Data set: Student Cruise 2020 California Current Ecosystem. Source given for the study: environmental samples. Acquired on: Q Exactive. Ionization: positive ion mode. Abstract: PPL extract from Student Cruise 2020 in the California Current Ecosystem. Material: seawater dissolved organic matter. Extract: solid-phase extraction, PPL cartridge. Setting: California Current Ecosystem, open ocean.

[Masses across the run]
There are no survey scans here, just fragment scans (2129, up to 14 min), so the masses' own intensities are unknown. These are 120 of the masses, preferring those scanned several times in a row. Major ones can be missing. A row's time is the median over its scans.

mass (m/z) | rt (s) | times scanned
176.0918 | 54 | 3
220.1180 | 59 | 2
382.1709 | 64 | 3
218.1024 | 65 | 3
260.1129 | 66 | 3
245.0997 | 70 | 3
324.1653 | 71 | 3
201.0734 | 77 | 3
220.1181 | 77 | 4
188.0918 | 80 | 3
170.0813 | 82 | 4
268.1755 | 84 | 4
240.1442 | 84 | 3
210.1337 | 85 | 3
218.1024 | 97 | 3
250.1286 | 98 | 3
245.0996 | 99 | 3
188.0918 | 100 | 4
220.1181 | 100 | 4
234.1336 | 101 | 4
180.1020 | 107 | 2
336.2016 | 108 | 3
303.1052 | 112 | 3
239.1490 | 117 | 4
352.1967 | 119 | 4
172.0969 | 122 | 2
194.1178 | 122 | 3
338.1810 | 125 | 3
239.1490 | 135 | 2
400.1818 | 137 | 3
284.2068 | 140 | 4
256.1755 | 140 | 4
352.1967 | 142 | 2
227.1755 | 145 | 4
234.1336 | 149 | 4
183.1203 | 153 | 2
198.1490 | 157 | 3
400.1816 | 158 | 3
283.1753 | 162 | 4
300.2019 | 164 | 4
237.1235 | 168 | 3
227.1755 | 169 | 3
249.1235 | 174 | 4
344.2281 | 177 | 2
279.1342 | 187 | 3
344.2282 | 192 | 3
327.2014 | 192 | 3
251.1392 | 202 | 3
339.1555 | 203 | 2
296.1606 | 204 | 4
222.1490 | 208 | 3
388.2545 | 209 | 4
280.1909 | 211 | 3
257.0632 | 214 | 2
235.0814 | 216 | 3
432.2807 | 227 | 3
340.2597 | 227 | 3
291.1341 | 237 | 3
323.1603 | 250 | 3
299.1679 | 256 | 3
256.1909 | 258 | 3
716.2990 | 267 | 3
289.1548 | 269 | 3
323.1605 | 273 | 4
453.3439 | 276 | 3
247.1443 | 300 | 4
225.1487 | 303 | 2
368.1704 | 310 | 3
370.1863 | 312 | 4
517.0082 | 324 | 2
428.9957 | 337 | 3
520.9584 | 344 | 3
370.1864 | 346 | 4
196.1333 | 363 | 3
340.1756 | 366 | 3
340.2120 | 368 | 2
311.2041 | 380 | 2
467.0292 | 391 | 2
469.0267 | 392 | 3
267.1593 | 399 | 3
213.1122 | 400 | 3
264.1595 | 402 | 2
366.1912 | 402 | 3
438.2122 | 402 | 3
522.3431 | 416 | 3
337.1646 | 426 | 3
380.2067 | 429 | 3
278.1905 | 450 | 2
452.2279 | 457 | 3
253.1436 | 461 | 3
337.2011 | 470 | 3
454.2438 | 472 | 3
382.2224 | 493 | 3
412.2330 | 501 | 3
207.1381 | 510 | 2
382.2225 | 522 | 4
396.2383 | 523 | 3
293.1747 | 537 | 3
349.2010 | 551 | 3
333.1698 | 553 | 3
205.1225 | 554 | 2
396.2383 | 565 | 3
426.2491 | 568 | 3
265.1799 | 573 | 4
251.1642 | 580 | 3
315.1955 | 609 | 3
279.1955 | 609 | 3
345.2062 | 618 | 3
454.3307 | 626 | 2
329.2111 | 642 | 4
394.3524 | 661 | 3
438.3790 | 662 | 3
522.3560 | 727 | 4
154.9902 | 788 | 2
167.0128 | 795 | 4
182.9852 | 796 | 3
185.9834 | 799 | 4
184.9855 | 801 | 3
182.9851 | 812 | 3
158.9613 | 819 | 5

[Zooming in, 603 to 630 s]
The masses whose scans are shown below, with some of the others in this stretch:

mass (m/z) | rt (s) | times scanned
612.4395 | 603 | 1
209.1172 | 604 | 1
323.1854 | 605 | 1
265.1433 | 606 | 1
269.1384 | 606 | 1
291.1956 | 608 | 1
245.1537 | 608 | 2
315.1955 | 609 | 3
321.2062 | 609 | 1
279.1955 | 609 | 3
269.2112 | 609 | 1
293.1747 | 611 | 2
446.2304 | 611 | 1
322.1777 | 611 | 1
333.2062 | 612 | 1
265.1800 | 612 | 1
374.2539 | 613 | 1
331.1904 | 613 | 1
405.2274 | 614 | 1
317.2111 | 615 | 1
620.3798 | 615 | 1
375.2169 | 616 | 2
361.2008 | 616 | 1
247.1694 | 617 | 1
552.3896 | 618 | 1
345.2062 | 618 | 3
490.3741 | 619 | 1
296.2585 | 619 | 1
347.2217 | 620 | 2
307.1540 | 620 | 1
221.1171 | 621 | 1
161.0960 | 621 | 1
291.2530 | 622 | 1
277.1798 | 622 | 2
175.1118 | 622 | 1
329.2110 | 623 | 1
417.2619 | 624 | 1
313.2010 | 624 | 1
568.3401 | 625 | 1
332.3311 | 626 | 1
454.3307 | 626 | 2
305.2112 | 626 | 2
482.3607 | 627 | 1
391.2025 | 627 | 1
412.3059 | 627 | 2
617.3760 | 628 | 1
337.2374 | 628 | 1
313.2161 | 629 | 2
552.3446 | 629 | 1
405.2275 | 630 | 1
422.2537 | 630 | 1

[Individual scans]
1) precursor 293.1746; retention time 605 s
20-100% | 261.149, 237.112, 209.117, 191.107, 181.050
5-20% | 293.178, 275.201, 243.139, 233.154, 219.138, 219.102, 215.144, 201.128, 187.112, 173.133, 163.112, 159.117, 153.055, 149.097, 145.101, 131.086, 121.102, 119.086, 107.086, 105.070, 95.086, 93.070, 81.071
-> Composition C17H25O4+; not identified further. This scan alone may not settle the call. Estimated probability 0.97.
Fragment ions: 81.071 = C6H9+; 93.070 = C7H9+; 95.086 = C7H11+; 105.070 = C8H9+; 107.086 = C8H11+; 119.086 = C9H11+; 121.102 = C9H13+; 131.086 = C10H11+; 149.097 = C10H13O+; 153.055 = C8H9O3+; 159.117 = C12H15+; 163.112 = C11H15O+; 173.133 = C13H17+; 181.050 = C9H9O4+; 187.112 = C13H15O+; 191.107 = C12H15O2+; 201.128 = C14H17O+ loss of C3H8O3; 209.117 = C12H17O3+ loss of C5H8O; 215.144 = C15H19O+ loss of C2H6O3; 219.102 = C13H15O3+ loss of C4H10O; 219.138 = C14H19O2+ loss of C3H6O2; 233.154 = C15H21O2+ loss of C2H4O2; 237.112 = C13H17O4+ loss of C4H8; 243.139 = C16H19O2+; 261.149 = C16H21O3+ loss of CH4O; 293.178 = C17H25O4+ precursor

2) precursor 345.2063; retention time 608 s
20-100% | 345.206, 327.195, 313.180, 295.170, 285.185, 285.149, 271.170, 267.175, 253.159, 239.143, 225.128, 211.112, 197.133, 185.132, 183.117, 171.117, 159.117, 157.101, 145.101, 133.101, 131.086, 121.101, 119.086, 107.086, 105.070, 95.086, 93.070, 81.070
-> Composition C21H29O4+; not identified further. Estimated probability 1.00.
Fragment ions: 81.070 = C6H9+; 93.070 = C7H9+; 95.086 = C7H11+; 105.070 = C8H9+; 107.086 = C8H11+; 119.086 = C9H11+; 121.101 = C9H13+; 131.086 = C10H11+; 157.101 = C12H13+; 159.117 = C12H15+; 171.117 = C13H15+; 183.117 = C14H15+; 197.133 = C15H17+; 211.112 = C15H15O+; 225.128 = C16H17O+; 239.143 = C17H19O+; 253.159 = C18H21O+ loss of C3H8O3; 267.175 = C19H23O+ loss of C2H6O3; 271.170 = C18H23O2+ loss of C3H6O2; 285.149 = C18H21O3+ loss of C3H8O; 295.170 = C20H23O2+; 313.180 = C20H25O3+ loss of CH4O; 345.206 = C21H29O4+ precursor

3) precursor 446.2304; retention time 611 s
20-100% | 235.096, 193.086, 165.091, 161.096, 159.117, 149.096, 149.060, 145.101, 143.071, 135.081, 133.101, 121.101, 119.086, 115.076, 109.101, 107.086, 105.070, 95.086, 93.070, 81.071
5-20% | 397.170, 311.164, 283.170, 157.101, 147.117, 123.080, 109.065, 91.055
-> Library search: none. Ranked ion formulas (unconfirmed): C21H37NO7P+ 0.70. Top candidate: [M+H]+ of C21H36NO7P. Under C21H37NO7P+: fragment formulas: 283.170 C19H23O2+, 235.096 C13H15O4+, 193.086 C11H13O3+, 165.091 C10H13O2+, 161.096 C11H13O+, 159.117 C12H15+, 157.101 C12H13+, 149.096 C10H13O+, 149.060 C9H9O2+, 147.117 C11H15+, 143.071 C7H11O3+, 135.081 C9H11O+, 123.080 C8H11O+, 121.101 C9H13+, 119.086 C9H11+, 115.076 C6H11O2+, 109.101 C8H13+, 109.065 C7H9O+, 107.086 C8H11+, 105.070 C8H9+, 95.086 C7H11+, 93.070 C7H9+, 91.055 C7H7+, 81.071 C6H9+.

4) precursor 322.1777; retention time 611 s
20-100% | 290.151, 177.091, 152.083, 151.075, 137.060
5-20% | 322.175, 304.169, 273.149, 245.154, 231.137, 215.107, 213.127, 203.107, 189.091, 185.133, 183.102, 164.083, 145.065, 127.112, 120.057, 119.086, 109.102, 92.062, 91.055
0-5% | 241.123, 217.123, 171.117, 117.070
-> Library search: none. Ranked ion formulas (unconfirmed): C14H29NO5P+ 0.14. Mass differences fit CH4O to 290.151. Fragments with one fitting formula: 127.112 C8H15O+, 119.086 C9H11+, 109.102 C8H13+, 91.055 C7H7+.

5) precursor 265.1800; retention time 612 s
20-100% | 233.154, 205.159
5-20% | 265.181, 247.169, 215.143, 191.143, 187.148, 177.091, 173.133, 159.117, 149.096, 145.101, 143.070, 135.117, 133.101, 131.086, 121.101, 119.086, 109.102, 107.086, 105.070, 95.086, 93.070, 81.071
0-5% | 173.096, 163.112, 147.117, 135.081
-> Level 3: related to the [M+H-2H2O]+ ion of a known compound, COC(=O)C1=CC(O)C23OOC1CC2(C)CCC3C(C)C, with +H4 (+4.0313 Da). That gives C16H25O3+. Treat the relationship as a lead only.
Fragment ions: 81.071 = C6H9+; 93.070 = C7H9+; 95.086 = C7H11+; 105.070 = C8H9+; 107.086 = C8H11+; 109.102 = C8H13+; 119.086 = C9H11+; 121.101 = C9H13+; 131.086 = C10H11+; 135.081 = C9H11O+; 135.117 = C10H15+; 147.117 = C11H15+; 149.096 = C10H13O+; 159.117 = C12H15+; 163.112 = C11H15O+; 173.133 = C13H17+ loss of C3H8O3; 177.091 = C11H13O2+ loss of C5H12O; 187.148 = C14H19+ loss of C2H6O3; 191.143 = C13H19O+ loss of C3H6O2; 205.159 = C14H21O+ loss of C2H4O2; 215.143 = C15H19O+; 233.154 = C15H21O2+ loss of CH4O; 247.169 = C16H23O2+ loss of H2O; 265.181 = C16H25O3+ precursor

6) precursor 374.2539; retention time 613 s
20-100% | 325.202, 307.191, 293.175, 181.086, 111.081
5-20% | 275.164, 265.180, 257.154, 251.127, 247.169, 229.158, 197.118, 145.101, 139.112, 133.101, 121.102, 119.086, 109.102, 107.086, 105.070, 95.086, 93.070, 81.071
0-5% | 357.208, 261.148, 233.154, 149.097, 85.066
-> Tentative composition C19H36NO6+. Estimated probability 0.81.
Fragment ions: 81.071 = C6H9+; 85.066 = C5H9O+; 93.070 = C7H9+; 95.086 = C7H11+; 105.070 = C8H9+; 107.086 = C8H11+; 109.102 = C8H13+; 111.081 = C7H11O+; 119.086 = C9H11+; 121.102 = C9H13+; 139.112 = C9H15O+; 149.097 = C10H13O+; 181.086 = C10H13O3+; 197.118 = C11H17O3+; 247.169 = C16H23O2+; 257.154 = C17H21O2+; 265.180 = C16H25O3+; 293.175 = C17H25O4+; 307.191 = C18H27O4+; 325.202 = C18H29O5+

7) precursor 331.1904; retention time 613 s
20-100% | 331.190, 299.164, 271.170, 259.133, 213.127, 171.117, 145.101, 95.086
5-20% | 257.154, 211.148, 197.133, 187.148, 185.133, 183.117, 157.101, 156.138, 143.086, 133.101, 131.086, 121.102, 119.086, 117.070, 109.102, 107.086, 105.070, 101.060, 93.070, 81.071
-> Composition C20H27O4+; not identified further. Estimated probability 1.00.
Fragment ions: 81.071 = C6H9+; 93.070 = C7H9+; 95.086 = C7H11+; 101.060 = C5H9O2+; 105.070 = C8H9+; 107.086 = C8H11+; 109.102 = C8H13+; 117.070 = C9H9+; 119.086 = C9H11+; 121.102 = C9H13+; 131.086 = C10H11+; 143.086 = C11H11+; 157.101 = C12H13+; 171.117 = C13H15+; 183.117 = C14H15+; 185.133 = C14H17+; 187.148 = C14H19+; 197.133 = C15H17+; 211.148 = C16H19+; 213.127 = C15H17O+; 257.154 = C17H21O2+ loss of C3H6O2; 259.133 = C16H19O3+ loss of C4H8O; 271.170 = C18H23O2+ loss of C2H4O2; 299.164 = C19H23O3+ loss of CH4O; 331.190 = C20H27O4+ precursor

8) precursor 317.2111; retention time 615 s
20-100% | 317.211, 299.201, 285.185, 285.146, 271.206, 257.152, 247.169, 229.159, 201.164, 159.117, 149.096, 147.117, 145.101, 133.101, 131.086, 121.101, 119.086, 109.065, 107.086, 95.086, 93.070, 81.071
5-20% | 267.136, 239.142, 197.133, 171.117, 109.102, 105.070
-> Composition C20H29O3+; not identified further. Estimated probability 1.00.
Fragment ions: 81.071 = C6H9+; 93.070 = C7H9+; 95.086 = C7H11+; 105.070 = C8H9+; 107.086 = C8H11+; 109.065 = C7H9O+; 109.102 = C8H13+; 119.086 = C9H11+; 121.101 = C9H13+; 131.086 = C10H11+; 147.117 = C11H15+; 149.096 = C10H13O+; 159.117 = C12H15+; 171.117 = C13H15+; 197.133 = C15H17+; 201.164 = C15H21+; 229.159 = C16H21O+ loss of C4H8O2; 271.206 = C19H27O+ loss of CH2O2; 299.201 = C20H27O2+ loss of H2O; 317.211 = C20H29O3+ precursor

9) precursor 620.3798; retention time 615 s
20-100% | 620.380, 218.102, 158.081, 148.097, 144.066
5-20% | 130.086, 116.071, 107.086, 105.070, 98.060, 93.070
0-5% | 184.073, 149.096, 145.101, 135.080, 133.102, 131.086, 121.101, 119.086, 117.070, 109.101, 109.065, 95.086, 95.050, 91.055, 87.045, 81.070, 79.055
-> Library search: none. Ranked ion formulas (unconfirmed): C34H54NO9+ 0.79. Under C34H54NO9+: fragment formulas: 218.102 C9H16NO5+, 158.081 C7H12NO3+, 119.086 C9H11+, 107.086 C8H11+, 105.070 C8H9+, 93.070 C7H9+, 91.055 C7H7+.

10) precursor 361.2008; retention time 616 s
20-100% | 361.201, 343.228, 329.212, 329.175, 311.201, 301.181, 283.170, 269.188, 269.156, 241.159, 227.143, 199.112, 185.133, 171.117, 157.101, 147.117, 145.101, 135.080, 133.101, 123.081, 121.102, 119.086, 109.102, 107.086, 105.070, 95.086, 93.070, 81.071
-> Composition C21H29O5+; not identified further. Estimated probability 0.99.
Fragment ions: 81.071 = C6H9+; 93.070 = C7H9+; 95.086 = C7H11+; 105.070 = C8H9+; 107.086 = C8H11+; 109.102 = C8H13+; 119.086 = C9H11+; 121.102 = C9H13+; 123.081 = C8H11O+; 135.080 = C9H11O+; 147.117 = C11H15+; 157.101 = C12H13+; 171.117 = C13H15+; 185.133 = C14H17+; 199.112 = C14H15O+; 227.143 = C16H19O+; 241.159 = C17H21O+; 283.170 = C19H23O2+ loss of C2H6O3; 301.181 = C19H25O3+ loss of C2H4O2; 329.175 = C20H25O4+ loss of CH4O; 361.201 = C21H29O5+ precursor

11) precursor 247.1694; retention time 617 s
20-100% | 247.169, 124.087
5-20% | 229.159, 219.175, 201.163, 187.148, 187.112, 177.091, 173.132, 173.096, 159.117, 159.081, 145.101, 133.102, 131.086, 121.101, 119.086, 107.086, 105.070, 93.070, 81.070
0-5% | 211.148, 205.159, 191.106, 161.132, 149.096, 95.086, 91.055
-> Composition C16H23O2+; not identified further.

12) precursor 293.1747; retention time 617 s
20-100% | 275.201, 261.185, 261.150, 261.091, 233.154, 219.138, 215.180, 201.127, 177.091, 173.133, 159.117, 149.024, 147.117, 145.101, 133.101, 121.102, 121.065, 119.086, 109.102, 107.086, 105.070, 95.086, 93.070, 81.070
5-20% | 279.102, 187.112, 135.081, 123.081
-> Ion C17H25O4+, likely [M+H]+ of C17H24O4; structure open. Estimated probability 0.83.
Fragment ions: 81.070 = C6H9+; 93.070 = C7H9+; 95.086 = C7H11+; 105.070 = C8H9+; 107.086 = C8H11+; 109.102 = C8H13+; 119.086 = C9H11+; 121.065 = C8H9O+; 121.102 = C9H13+; 123.081 = C8H11O+; 135.081 = C9H11O+; 147.117 = C11H15+; 149.024 = C8H5O3+; 159.117 = C12H15+; 173.133 = C13H17+; 177.091 = C11H13O2+; 187.112 = C13H15O+; 201.127 = C14H17O+ loss of C3H8O3; 215.180 = C16H23+ loss of CH2O4; 219.138 = C14H19O2+ loss of C3H6O2; 233.154 = C15H21O2+ loss of C2H4O2; 261.150 = C16H21O3+ loss of CH4O

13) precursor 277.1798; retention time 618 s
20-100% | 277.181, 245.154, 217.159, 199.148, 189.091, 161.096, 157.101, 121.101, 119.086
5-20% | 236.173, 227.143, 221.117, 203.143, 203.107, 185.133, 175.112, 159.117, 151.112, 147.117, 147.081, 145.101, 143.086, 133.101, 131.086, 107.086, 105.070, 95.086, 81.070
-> Composition C17H25O3+; not identified further. Estimated probability 1.00.
Fragment ions: 81.070 = C6H9+; 95.086 = C7H11+; 105.070 = C8H9+; 107.086 = C8H11+; 119.086 = C9H11+; 121.101 = C9H13+; 131.086 = C10H11+; 143.086 = C11H11+; 147.081 = C10H11O+; 147.117 = C11H15+; 151.112 = C10H15O+; 157.101 = C12H13+; 159.117 = C12H15+; 161.096 = C11H13O+; 175.112 = C12H15O+; 185.133 = C14H17+ loss of C3H8O3; 189.091 = C12H13O2+ loss of C5H12O; 199.148 = C15H19+ loss of C2H6O3; 203.107 = C13H15O2+ loss of C4H10O; 203.143 = C14H19O+ loss of C3H6O2; 217.159 = C15H21O+ loss of C2H4O2; 227.143 = C16H19O+; 245.154 = C16H21O2+ loss of CH4O; 277.181 = C17H25O3+ precursor

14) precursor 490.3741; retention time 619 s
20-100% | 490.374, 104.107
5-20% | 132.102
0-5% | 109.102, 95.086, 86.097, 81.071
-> Likely LDGCC 16:0, CCCCCCCCCCCCCCCC(=O)OCC(O)COC(OCC[N+](C)(C)C)C(=O)[O-] or a close isomer (C26H51NO7, [M+H]+). Estimated probability 0.83.
Fragment ions: 104.107 = C5H14NO+; 132.102 = C6H14NO2+; 490.374 = C26H52NO7+ precursor

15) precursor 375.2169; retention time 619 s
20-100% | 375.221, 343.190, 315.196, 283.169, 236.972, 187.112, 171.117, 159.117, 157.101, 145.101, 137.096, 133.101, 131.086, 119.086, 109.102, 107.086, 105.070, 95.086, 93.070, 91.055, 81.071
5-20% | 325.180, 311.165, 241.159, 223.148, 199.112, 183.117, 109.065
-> Composition C22H31O5+; not identified further. Estimated probability 1.00.
Fragment ions: 81.071 = C6H9+; 91.055 = C7H7+; 93.070 = C7H9+; 95.086 = C7H11+; 105.070 = C8H9+; 107.086 = C8H11+; 109.065 = C7H9O+; 109.102 = C8H13+; 119.086 = C9H11+; 131.086 = C10H11+; 137.096 = C9H13O+; 157.101 = C12H13+; 159.117 = C12H15+; 171.117 = C13H15+; 183.117 = C14H15+; 187.112 = C13H15O+; 199.112 = C14H15O+; 223.148 = C17H19+; 241.159 = C17H21O+; 283.169 = C19H23O2+ loss of C3H8O3; 311.165 = C20H23O3+; 315.196 = C20H27O3+ loss of C2H4O2; 375.221 = C22H31O5+ precursor

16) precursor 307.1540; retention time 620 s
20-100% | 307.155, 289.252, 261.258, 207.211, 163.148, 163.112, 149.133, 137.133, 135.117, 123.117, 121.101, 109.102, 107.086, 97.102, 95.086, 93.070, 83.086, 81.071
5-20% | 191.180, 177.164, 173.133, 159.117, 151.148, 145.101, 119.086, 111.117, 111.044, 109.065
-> Ion C17H23O5+, likely [M+H]+ of C17H22O5; structure open. Estimated probability 0.76.
Fragment ions: 81.071 = C6H9+; 83.086 = C6H11+; 93.070 = C7H9+; 95.086 = C7H11+; 97.102 = C7H13+; 107.086 = C8H11+; 109.065 = C7H9O+; 109.102 = C8H13+; 111.044 = C6H7O2+; 111.117 = C8H15+; 119.086 = C9H11+; 121.101 = C9H13+; 123.117 = C9H15+; 135.117 = C10H15+; 137.133 = C10H17+; 149.133 = C11H17+; 151.148 = C11H19+; 159.117 = C12H15+; 163.112 = C11H15O+; 163.148 = C12H19+; 173.133 = C13H17+; 177.164 = C13H21+; 191.180 = C14H23+; 307.155 = C17H23O5+ precursor

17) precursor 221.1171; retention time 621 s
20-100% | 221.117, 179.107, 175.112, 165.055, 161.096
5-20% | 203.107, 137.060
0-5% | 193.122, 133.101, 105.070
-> Composition C13H17O3+; not identified further. Estimated probability 1.00.
Fragment ions: 137.060 = C8H9O2+ loss of C5H8O; 161.096 = C11H13O+ loss of C2H4O2; 165.055 = C9H9O3+ loss of C4H8; 175.112 = C12H15O+ loss of CH2O2; 179.107 = C11H15O2+ loss of C2H2O; 193.122 = C12H17O2+ loss of CO; 203.107 = C13H15O2+ loss of H2O; 221.117 = C13H17O3+ precursor

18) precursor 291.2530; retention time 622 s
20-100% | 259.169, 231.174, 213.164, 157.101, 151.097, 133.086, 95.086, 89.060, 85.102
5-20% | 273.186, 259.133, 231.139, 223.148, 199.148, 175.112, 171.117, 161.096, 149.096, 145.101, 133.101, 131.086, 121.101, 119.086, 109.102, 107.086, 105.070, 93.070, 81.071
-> Tentative composition C16H35O4+.

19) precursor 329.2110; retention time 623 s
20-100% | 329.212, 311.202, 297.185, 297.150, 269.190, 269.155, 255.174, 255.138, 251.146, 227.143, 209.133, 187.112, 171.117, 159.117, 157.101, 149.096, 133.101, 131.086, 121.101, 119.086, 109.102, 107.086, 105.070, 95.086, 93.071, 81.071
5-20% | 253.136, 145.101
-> Composition C21H29O3+; not identified further. Estimated probability 1.00.
Fragment ions: 81.071 = C6H9+; 93.071 = C7H9+; 95.086 = C7H11+; 105.070 = C8H9+; 107.086 = C8H11+; 109.102 = C8H13+; 119.086 = C9H11+; 121.101 = C9H13+; 131.086 = C10H11+; 149.096 = C10H13O+; 157.101 = C12H13+; 159.117 = C12H15+; 171.117 = C13H15+; 187.112 = C13H15O+; 209.133 = C16H17+; 227.143 = C16H19O+; 255.138 = C17H19O2+ loss of C4H10O; 269.155 = C18H21O2+ loss of C3H8O; 269.190 = C19H25O+ loss of C2H4O2; 297.185 = C20H25O2+ loss of CH4O; 311.202 = C21H27O2+ loss of H2O; 329.212 = C21H29O3+ precursor

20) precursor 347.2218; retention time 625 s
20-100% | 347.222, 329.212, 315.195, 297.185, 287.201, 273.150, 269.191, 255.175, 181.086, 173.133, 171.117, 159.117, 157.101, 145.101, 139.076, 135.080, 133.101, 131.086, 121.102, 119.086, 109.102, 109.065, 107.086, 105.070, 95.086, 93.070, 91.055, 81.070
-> Composition C21H31O4+; not identified further. Estimated probability 1.00.
Fragment ions: 81.070 = C6H9+; 91.055 = C7H7+; 93.070 = C7H9+; 95.086 = C7H11+; 105.070 = C8H9+; 107.086 = C8H11+; 109.065 = C7H9O+; 109.102 = C8H13+; 119.086 = C9H11+; 121.102 = C9H13+; 131.086 = C10H11+; 135.080 = C9H11O+; 139.076 = C8H11O2+; 157.101 = C12H13+; 159.117 = C12H15+; 171.117 = C13H15+; 173.133 = C13H17+; 181.086 = C10H13O3+; 255.175 = C18H23O+ loss of C3H8O3; 269.191 = C19H25O+ loss of C2H6O3; 273.150 = C17H21O3+ loss of C4H10O; 287.201 = C19H27O2+ loss of C2H4O2; 297.185 = C20H25O2+; 329.212 = C21H29O3+ loss of H2O; 347.222 = C21H31O4+ precursor

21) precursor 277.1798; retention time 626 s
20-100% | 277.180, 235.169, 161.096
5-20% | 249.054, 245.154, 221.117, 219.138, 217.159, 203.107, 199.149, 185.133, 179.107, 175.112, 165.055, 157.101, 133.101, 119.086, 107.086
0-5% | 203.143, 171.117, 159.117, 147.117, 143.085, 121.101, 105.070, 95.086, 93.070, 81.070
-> Composition C17H25O3+; not identified further. Estimated probability 1.00.
Fragment ions: 95.086 = C7H11+; 105.070 = C8H9+; 107.086 = C8H11+; 119.086 = C9H11+; 143.085 = C11H11+; 157.101 = C12H13+; 159.117 = C12H15+; 161.096 = C11H13O+; 165.055 = C9H9O3+; 175.112 = C12H15O+; 179.107 = C11H15O2+ loss of C6H10O; 185.133 = C14H17+ loss of C3H8O3; 199.149 = C15H19+ loss of C2H6O3; 203.107 = C13H15O2+ loss of C4H10O; 217.159 = C15H21O+ loss of C2H4O2; 219.138 = C14H19O2+ loss of C3H6O; 221.117 = C13H17O3+ loss of C4H8; 235.169 = C15H23O2+ loss of C2H2O; 245.154 = C16H21O2+ loss of CH4O; 277.180 = C17H25O3+ precursor

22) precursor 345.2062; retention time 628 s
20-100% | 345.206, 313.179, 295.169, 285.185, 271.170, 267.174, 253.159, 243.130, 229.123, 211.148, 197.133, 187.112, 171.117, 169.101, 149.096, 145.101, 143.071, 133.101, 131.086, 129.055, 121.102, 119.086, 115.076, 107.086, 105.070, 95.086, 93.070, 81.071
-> Composition C21H29O4+; not identified further. Estimated probability 1.00.
Fragment ions: 81.071 = C6H9+; 93.070 = C7H9+; 95.086 = C7H11+; 105.070 = C8H9+; 107.086 = C8H11+; 115.076 = C6H11O2+; 119.086 = C9H11+; 121.102 = C9H13+; 129.055 = C6H9O3+; 131.086 = C10H11+; 143.071 = C7H11O3+; 149.096 = C10H13O+; 169.101 = C13H13+; 171.117 = C13H15+; 187.112 = C13H15O+; 197.133 = C15H17+; 211.148 = C16H19+; 229.123 = C15H17O2+; 253.159 = C18H21O+ loss of C3H8O3; 271.170 = C18H23O2+ loss of C3H6O2; 285.185 = C19H25O2+ loss of C2H4O2; 295.169 = C20H23O2+; 345.206 = C21H29O4+ precursor

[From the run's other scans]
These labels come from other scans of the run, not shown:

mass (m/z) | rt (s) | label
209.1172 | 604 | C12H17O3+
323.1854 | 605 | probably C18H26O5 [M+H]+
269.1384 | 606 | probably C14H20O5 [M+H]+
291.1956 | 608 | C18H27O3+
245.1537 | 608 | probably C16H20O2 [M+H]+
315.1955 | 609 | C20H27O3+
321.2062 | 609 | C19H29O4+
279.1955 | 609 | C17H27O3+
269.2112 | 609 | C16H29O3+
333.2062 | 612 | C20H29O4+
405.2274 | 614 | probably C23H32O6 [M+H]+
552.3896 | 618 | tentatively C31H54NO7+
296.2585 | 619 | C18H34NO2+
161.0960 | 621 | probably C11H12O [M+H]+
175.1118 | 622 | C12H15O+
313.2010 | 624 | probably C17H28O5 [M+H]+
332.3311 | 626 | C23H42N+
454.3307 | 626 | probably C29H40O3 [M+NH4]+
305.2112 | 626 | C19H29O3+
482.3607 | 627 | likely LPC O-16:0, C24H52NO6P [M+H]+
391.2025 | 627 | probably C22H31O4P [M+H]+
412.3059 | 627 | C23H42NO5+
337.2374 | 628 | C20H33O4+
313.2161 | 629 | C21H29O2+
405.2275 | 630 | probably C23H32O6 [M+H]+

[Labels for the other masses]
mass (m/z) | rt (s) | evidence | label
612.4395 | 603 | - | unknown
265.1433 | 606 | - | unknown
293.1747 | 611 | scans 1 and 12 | probably C17H24O4 [M+H]+
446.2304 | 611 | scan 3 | unknown
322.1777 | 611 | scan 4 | unknown
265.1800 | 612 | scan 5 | C16H25O3+
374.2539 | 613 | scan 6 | tentatively C19H36NO6+
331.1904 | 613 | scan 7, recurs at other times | C20H27O4+ (perhaps background, or a peak's tail)
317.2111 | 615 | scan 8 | C20H29O3+
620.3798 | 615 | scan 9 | unknown
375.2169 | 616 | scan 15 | C22H31O5+
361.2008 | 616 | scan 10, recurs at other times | C21H29O5+ (perhaps background, or a peak's tail)
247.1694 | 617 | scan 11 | probably C16H23O2+
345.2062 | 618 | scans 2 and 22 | C21H29O4+
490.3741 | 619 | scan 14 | likely LDGCC 16:0 or an isomer, C26H51NO7 [M+H]+
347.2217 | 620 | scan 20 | C21H31O4+
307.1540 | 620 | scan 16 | probably C17H22O5 [M+H]+
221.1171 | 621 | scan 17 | C13H17O3+
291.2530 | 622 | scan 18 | tentatively C16H35O4+
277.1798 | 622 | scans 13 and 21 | C17H25O3+
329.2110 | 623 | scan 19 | C21H29O3+
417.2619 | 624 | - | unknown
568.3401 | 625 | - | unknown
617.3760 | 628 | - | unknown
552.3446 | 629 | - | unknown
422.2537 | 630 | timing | probably [M+NH4]+ of the molecule that gives 405.2275 (C23H32O6)

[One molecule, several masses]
- At 630 s, 2 masses probably come from one molecule, C23H32O6: 405.2275 [M+H]+ and 422.2537 [M+NH4]+.